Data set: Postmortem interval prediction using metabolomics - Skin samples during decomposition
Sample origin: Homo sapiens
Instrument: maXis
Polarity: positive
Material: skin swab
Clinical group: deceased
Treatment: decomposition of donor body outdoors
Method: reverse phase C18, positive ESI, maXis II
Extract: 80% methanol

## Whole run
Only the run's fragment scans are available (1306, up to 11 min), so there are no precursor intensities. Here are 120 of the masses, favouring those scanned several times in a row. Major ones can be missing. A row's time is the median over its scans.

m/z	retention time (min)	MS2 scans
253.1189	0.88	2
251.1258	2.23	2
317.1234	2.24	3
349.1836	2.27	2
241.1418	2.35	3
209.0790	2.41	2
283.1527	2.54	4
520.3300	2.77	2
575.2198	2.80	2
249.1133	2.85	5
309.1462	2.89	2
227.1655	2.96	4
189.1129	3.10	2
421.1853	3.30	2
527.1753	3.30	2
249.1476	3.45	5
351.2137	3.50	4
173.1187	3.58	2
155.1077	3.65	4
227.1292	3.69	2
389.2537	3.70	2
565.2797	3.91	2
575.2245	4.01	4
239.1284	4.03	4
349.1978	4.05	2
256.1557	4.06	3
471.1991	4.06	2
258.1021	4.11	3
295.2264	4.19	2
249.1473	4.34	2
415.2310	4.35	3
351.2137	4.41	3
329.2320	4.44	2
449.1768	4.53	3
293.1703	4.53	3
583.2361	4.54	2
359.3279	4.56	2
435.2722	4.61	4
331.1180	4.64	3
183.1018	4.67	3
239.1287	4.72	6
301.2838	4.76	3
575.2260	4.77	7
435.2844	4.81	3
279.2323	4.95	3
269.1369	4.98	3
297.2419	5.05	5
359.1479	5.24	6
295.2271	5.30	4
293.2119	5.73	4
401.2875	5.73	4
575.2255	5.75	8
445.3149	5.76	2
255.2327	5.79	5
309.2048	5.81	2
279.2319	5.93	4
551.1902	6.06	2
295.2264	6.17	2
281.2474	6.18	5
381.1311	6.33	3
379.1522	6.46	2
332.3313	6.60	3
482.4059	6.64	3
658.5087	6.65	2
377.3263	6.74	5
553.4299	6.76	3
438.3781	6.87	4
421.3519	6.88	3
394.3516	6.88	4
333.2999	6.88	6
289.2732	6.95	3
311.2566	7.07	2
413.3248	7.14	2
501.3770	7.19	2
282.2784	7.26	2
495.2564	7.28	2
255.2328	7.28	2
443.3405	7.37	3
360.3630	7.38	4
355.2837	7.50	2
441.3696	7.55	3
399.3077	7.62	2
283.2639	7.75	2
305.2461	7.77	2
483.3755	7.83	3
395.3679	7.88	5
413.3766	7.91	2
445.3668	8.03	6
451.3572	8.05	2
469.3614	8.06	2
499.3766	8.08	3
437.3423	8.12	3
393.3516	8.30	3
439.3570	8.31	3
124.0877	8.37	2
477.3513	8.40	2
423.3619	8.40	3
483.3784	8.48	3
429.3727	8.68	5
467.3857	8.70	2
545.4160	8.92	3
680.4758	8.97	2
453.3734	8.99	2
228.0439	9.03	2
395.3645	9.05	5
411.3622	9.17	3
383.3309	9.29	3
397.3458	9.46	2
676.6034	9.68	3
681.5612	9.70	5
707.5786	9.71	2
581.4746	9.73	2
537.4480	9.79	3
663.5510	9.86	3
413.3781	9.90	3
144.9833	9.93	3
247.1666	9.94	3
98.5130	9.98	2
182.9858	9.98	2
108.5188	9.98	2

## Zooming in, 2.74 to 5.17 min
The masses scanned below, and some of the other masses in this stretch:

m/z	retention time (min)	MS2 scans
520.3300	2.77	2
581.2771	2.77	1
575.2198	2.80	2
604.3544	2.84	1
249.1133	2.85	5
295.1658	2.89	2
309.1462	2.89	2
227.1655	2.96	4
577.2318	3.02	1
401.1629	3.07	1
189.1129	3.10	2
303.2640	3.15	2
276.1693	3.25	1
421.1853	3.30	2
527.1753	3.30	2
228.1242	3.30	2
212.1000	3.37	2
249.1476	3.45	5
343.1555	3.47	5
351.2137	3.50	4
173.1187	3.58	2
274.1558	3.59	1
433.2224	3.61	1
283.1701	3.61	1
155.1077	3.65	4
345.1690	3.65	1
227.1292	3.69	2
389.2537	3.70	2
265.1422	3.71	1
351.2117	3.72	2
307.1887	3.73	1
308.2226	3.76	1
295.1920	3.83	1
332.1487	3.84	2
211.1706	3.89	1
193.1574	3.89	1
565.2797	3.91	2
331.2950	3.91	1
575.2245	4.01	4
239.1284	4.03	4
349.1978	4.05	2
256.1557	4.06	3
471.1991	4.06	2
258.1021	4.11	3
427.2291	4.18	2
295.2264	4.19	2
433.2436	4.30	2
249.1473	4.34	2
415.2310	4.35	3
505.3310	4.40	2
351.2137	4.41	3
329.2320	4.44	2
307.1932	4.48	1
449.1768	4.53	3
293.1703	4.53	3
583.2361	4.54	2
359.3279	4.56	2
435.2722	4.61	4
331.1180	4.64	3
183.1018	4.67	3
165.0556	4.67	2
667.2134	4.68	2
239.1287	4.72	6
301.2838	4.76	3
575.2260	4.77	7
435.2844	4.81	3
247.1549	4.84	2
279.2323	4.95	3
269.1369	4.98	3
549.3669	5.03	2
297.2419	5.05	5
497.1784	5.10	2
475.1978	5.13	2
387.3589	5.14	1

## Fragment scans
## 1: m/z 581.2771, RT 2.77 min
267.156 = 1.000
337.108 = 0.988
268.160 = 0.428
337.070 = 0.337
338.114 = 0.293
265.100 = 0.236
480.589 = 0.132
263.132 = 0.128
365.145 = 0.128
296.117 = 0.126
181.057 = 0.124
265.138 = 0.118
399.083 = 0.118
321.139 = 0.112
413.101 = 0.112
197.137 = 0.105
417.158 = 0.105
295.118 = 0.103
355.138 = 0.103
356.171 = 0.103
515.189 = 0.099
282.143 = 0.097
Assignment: Ion formula probably C31H42NaO9+. A better scan would help confirm this.
Peak assignments:
  417.158 = C22H25O8+
  337.070 = C17H14NaO6+

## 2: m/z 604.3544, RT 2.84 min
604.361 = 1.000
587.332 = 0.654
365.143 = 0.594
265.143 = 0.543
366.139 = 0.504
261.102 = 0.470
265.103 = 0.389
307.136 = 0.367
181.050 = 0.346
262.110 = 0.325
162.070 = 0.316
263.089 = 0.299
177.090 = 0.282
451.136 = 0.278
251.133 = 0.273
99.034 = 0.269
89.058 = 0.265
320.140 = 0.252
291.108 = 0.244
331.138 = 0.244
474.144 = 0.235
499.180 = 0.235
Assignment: Losses from the precursor: NH3 to 587.332. Low-mass fragments fit 89.058 C4H9O2+. Commonly read as 89.058 (polyethylene glycol unit), though other structures fit.

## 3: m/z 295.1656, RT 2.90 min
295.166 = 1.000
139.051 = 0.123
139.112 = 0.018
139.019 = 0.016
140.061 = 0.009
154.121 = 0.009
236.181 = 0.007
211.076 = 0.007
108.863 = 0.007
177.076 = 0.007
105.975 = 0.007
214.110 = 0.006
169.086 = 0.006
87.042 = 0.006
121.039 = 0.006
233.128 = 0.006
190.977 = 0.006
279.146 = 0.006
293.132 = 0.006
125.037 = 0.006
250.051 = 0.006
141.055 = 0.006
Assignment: Ranked ion formulas (unconfirmed): C15H23N2O4+, score 0.14.

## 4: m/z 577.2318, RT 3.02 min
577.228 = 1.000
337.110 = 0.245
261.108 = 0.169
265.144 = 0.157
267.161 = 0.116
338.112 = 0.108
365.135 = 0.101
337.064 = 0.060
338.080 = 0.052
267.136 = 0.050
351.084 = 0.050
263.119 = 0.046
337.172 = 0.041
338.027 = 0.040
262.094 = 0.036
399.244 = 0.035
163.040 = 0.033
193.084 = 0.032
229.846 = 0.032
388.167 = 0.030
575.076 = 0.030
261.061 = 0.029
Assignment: C32H34FN2O7+ fits the precursor's mass; [M+H]+ of C32H33FN2O7. Structure not assigned.
Peak assignments:
  577.228 = C32H34FN2O7+ precursor
  337.064 = C18H10FN2O4+
  262.094 = C10H16NO7+
  193.084 = C6H13N2O5+

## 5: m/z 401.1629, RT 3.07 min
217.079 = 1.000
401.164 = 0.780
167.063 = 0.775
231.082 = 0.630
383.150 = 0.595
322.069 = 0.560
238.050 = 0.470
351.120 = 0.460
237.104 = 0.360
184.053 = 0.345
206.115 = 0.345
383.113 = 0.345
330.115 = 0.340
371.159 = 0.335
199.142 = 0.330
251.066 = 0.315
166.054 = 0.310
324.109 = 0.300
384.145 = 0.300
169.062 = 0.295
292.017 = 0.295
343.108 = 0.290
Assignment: Ion formula probably C22H25O7+. A better scan would help confirm this. Much of the strong signal is not assigned to this ion.

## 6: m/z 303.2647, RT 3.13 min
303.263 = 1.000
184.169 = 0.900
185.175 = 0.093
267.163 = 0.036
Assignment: Tentatively CCCCCCCC(=O)NCCC[N+](C)(C)CC(O)CO (C16H35N2O3, [M]+).
Chance of each structure for C16H35N2O3 [M]+:
  CCCCCCCC(=O)NCCC[N+](C)(C)CC(O)CO 0.51
  other 0.49
Peak assignments:
  303.263 = C16H35N2O3+ precursor
  184.169 = C11H22NO+

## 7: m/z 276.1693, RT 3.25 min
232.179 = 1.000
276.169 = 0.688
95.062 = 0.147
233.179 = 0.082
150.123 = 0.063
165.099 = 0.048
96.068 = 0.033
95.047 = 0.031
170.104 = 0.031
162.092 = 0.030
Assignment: Ranked ion formulas (unconfirmed): C15H22N3O2+, score 0.34. Losses from the precursor: CO2 to 232.179. Low-mass fragments fit 95.062 C5H7N2+.

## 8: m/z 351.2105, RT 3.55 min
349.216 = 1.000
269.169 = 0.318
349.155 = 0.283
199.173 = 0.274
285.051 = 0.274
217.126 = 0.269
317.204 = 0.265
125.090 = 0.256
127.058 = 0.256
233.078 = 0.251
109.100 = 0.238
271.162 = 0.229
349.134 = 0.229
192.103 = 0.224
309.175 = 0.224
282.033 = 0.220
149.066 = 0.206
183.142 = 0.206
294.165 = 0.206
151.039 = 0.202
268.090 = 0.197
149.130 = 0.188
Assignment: Ion formula probably C18H32NaO5+. This ion alone may not settle the call.

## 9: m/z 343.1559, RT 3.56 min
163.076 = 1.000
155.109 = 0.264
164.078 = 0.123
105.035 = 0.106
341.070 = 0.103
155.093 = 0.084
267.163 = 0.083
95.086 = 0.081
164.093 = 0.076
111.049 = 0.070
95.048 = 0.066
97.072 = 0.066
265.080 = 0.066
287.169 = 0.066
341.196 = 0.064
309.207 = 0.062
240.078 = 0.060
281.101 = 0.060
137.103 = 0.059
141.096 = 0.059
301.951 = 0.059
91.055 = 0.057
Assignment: [M+H]+ of C20H22O5; a weak lead is Di(propylene glycol) dibenzoate, CC(COCC(C)OC(=O)c1ccccc1)OC(=O)c1ccccc1 or something close to it.
Chance of each structure for C20H22O5 [M+H]+:
  Di(propylene glycol) dibenzoate, CC(COCC(C)OC(=O)c1ccccc1)OC(=O)c1ccccc1 0.41
  other 0.59
Peak assignments:
  163.076 = C10H11O2+
  105.035 = C7H5O+
  95.086 = C7H11+
  95.048 = C6H7O+
  91.055 = C7H7+

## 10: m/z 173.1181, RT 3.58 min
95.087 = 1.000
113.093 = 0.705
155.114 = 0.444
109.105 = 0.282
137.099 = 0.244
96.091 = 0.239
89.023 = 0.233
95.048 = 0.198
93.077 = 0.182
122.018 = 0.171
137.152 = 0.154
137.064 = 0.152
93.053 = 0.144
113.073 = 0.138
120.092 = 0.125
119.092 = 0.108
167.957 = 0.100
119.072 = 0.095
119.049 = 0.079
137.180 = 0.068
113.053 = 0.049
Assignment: Ion formula C9H17O3+; adduct and structure open. A better scan would help confirm this. Much of the strong signal is not assigned to this ion.

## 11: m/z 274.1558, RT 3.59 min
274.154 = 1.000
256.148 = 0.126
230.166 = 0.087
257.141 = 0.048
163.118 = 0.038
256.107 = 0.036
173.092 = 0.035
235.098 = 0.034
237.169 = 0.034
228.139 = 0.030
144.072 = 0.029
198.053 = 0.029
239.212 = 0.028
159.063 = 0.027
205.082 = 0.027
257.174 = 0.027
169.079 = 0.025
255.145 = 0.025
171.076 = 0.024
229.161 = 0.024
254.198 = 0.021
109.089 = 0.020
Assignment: Losses from the precursor: H2O to 256.148, CO2 to 230.166.

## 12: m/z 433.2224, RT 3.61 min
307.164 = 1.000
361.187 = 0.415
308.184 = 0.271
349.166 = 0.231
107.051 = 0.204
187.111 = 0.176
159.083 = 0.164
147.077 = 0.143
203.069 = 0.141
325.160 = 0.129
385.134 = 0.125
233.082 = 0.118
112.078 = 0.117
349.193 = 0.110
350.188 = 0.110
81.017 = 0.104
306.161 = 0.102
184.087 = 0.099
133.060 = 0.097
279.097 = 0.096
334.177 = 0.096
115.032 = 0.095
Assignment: Ion formula C24H33O7+; adduct and structure open. A better scan would help confirm this. Much of the strong signal is not assigned to this ion.

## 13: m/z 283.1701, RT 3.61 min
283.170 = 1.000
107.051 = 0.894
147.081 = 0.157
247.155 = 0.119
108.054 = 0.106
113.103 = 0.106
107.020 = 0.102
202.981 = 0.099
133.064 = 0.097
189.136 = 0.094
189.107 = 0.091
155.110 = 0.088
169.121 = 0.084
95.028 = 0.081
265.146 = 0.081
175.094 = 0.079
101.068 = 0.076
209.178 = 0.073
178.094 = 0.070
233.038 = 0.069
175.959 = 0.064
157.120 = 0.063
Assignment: Ion formula C19H23O2+; adduct and structure open. A better scan would help confirm this.
Peak assignments:
  283.170 = C19H23O2+ precursor
  169.121 = C10H17O2+
  147.081 = C10H11O+
  133.064 = C9H9O+
  107.051 = C7H7O+

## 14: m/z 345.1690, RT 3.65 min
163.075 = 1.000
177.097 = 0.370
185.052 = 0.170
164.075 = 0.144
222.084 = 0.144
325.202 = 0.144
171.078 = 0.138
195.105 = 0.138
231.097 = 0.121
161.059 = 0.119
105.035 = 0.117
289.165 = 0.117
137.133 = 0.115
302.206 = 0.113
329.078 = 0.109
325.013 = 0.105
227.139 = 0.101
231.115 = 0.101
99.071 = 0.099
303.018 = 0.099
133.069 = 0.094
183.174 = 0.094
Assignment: Ion formula probably C20H25O5+. Much of the strong signal is not assigned to this ion.

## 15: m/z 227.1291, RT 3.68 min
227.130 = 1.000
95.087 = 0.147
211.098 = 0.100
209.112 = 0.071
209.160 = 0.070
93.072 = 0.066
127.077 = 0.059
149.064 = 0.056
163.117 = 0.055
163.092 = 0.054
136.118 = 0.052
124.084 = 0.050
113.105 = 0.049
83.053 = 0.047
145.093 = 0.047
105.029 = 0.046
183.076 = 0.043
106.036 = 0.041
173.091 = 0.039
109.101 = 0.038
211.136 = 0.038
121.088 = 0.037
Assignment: Ion formula C12H19O4+; adduct and structure open. A better scan would help confirm this.

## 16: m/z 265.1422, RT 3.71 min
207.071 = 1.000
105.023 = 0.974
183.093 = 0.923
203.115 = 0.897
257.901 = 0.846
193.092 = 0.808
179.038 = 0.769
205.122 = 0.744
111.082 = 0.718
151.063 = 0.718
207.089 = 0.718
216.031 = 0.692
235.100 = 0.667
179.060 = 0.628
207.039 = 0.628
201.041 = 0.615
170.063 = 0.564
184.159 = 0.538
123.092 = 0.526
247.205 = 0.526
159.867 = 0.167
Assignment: Losses from the precursor: C2H4O2 to 205.122. Low-mass fragments fit 123.092 C7H11N2+.

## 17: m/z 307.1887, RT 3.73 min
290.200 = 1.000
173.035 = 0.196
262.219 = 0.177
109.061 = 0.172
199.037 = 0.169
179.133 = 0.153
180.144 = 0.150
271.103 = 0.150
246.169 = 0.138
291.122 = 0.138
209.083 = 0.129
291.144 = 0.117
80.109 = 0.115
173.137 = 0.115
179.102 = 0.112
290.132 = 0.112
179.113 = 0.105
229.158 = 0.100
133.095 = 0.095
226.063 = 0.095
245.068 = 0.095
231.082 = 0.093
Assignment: Ion formula probably C16H28NaO4+. This ion alone may not settle the call. Much of the strong signal is not assigned to this ion.

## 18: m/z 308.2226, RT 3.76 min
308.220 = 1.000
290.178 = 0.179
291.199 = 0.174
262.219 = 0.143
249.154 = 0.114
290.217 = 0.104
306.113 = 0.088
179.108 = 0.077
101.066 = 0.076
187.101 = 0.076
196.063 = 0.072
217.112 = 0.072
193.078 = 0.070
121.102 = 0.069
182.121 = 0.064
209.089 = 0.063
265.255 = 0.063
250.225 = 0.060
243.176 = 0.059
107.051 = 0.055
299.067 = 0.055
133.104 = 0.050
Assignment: Ion formula probably C18H30NO3+. A better scan would help confirm this.

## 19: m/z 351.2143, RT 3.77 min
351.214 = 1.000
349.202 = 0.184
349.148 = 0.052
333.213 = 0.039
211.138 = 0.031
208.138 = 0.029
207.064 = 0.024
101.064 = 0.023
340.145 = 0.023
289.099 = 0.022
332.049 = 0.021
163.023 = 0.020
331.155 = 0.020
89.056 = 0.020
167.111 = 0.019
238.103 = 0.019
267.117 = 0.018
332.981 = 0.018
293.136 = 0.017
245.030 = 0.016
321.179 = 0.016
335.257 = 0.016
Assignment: Ion formula probably C20H31O5+. A better scan would help confirm this.

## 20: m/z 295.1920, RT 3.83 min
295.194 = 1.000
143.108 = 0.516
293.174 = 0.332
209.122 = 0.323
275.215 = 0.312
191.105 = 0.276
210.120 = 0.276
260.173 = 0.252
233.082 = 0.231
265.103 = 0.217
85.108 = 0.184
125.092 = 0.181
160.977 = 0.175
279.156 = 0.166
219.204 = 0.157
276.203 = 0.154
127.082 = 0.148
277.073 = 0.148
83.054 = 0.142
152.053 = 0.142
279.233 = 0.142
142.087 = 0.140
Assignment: Ion formula probably C17H27O4+. A better scan would help confirm this. Much of the strong signal is not assigned to this ion.

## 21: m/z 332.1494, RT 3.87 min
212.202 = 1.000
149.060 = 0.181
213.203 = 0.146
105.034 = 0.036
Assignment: Ion formula probably C18H22NO5+. A better scan would help confirm this. Much of the strong signal is not assigned to this ion.

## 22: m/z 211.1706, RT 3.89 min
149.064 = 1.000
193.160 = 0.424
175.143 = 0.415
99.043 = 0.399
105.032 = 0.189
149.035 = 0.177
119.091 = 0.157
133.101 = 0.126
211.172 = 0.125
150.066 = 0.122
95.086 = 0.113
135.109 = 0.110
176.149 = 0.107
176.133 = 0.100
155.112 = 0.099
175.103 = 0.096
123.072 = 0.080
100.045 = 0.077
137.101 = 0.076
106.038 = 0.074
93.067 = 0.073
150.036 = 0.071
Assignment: Ion formula C13H23O2+; adduct and structure open. A better scan would help confirm this. Much of the strong signal is not assigned to this ion.

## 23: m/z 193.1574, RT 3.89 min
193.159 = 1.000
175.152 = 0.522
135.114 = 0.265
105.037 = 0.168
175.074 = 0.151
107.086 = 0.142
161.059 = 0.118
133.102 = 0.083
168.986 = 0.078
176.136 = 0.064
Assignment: Ion formula C13H21O+; adduct and structure open. A better scan would help confirm this.

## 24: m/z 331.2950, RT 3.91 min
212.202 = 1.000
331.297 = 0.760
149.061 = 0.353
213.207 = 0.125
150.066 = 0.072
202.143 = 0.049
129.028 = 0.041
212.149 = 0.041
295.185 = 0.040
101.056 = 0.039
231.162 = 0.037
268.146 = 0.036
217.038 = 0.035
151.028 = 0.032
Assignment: Ranked ion formulas (unconfirmed): C18H39N2O3+, score 0.32.

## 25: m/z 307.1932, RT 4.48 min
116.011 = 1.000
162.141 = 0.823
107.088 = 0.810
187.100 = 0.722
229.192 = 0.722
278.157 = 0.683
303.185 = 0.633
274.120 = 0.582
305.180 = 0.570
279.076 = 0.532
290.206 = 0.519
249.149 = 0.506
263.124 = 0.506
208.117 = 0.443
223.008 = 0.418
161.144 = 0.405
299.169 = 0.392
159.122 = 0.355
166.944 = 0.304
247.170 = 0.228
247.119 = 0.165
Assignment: Ion formula probably C18H27O4+. A better scan would help confirm this. Much of the strong signal is not assigned to this ion.

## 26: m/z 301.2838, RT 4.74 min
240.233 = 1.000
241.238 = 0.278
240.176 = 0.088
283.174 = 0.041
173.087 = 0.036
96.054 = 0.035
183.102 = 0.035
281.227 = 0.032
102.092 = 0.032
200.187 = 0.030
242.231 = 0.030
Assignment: Ranked ion formulas (unconfirmed): C17H37N2O2+, score 0.23.

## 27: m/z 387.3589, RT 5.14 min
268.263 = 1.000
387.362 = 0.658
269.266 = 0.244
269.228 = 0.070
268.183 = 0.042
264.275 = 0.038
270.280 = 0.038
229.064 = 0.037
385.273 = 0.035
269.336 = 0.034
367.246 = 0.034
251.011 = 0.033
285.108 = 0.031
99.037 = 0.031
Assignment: [M]+ of C22H47N2O3; a weak lead is CCCCCCCCCCCCCC(=O)NCCC[N+](C)(C)CC(O)CO or something close to it. A better scan would help confirm this.
Peak assignments:
  387.362 = C22H47N2O3+ precursor
  268.263 = C17H34NO+

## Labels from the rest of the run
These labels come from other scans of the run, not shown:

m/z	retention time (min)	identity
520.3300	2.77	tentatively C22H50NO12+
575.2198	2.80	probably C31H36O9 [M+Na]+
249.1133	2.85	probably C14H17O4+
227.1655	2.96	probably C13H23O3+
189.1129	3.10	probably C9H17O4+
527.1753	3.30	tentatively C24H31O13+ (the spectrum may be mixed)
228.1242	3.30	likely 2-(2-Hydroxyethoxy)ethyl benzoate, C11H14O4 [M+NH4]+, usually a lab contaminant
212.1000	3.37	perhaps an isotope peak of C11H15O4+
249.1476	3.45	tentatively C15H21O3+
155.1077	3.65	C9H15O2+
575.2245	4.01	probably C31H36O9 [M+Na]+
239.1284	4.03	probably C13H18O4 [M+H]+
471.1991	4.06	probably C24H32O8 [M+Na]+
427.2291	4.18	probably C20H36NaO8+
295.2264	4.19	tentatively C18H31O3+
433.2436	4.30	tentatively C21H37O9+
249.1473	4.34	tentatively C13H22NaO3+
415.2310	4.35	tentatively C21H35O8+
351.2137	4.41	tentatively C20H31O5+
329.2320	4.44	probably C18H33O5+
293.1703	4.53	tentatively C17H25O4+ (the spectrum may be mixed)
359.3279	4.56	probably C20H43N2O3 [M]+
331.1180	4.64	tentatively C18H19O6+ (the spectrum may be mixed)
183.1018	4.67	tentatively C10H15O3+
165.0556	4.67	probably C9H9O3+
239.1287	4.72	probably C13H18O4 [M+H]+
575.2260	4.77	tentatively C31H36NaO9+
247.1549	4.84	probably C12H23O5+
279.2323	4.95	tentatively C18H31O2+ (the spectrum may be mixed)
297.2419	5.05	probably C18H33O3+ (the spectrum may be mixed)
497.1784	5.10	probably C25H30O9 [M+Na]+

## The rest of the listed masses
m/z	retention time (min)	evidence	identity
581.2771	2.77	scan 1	tentatively C31H42NaO9+
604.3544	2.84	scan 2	unlabelled
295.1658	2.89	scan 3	unlabelled
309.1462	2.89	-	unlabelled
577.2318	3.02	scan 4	probably C32H33FN2O7 [M+H]+
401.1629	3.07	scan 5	tentatively C22H25O7+ (the spectrum may be mixed)
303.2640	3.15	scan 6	tentatively CCCCCCCC(=O)NCCC[N+](C)(C)CC(O)CO, C16H35N2O3 [M]+
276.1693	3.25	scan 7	unlabelled
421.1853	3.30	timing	probably [2M+H]+ of the molecule that gives 228.1242 (likely 2-(2-Hydroxyethoxy)ethyl benzoate), usually a lab contaminant
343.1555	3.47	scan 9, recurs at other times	tentatively Di(propylene glycol) dibenzoate or an isomer, C20H22O5 [M+H]+, usually a lab contaminant (perhaps background, or a peak's tail)
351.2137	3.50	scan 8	tentatively C18H32NaO5+
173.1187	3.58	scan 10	probably C9H17O3+ (the spectrum may be mixed)
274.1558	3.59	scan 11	unlabelled
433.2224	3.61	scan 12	probably C24H33O7+ (the spectrum may be mixed)
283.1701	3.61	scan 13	probably C19H23O2+
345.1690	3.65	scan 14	tentatively C20H25O5+ (the spectrum may be mixed)
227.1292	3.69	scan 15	probably C12H19O4+
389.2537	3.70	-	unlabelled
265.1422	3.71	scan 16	unlabelled
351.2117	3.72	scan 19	tentatively C20H31O5+
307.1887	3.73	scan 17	tentatively C16H28NaO4+ (the spectrum may be mixed)
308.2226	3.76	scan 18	tentatively C18H30NO3+
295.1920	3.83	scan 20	tentatively C17H27O4+ (the spectrum may be mixed)
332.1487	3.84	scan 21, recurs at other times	tentatively C18H22NO5+ (the spectrum may be mixed) (perhaps background, or a peak's tail)
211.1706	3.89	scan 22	probably C13H23O2+ (the spectrum may be mixed)
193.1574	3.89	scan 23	probably C13H21O+
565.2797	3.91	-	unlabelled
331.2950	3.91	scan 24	unlabelled
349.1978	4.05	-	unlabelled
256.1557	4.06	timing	probably [M+NH4]+ of the molecule that gives 239.1284 (C13H18O4)
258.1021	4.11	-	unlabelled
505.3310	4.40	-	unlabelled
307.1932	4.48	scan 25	tentatively C18H27O4+ (the spectrum may be mixed)
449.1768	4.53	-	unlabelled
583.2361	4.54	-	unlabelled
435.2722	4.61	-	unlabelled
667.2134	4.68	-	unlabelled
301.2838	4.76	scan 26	unlabelled
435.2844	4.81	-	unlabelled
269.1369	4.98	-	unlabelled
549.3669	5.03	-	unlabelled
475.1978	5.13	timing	probably [M+H]+ of the molecule that gives 497.1784 (C25H30O9)
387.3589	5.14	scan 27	tentatively CCCCCCCCCCCCCC(=O)NCCC[N+](C)(C)CC(O)CO or an isomer, C22H47N2O3 [M]+, usually a lab contaminant

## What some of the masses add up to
- At 3.30 min, 2 masses probably come from one molecule, likely 2-(2-Hydroxyethoxy)ethyl benzoate (C11H14O4), usually a lab contaminant: 228.1242 [M+NH4]+ and 421.1853 [2M+H]+.
- At 4.03 min, 2 masses probably come from one molecule, C13H18O4: 239.1284 [M+H]+ and 256.1557 [M+NH4]+.
- At 5.10 min, 2 masses probably come from one molecule, C25H30O9: 497.1784 [M+Na]+ and 475.1978 [M+H]+.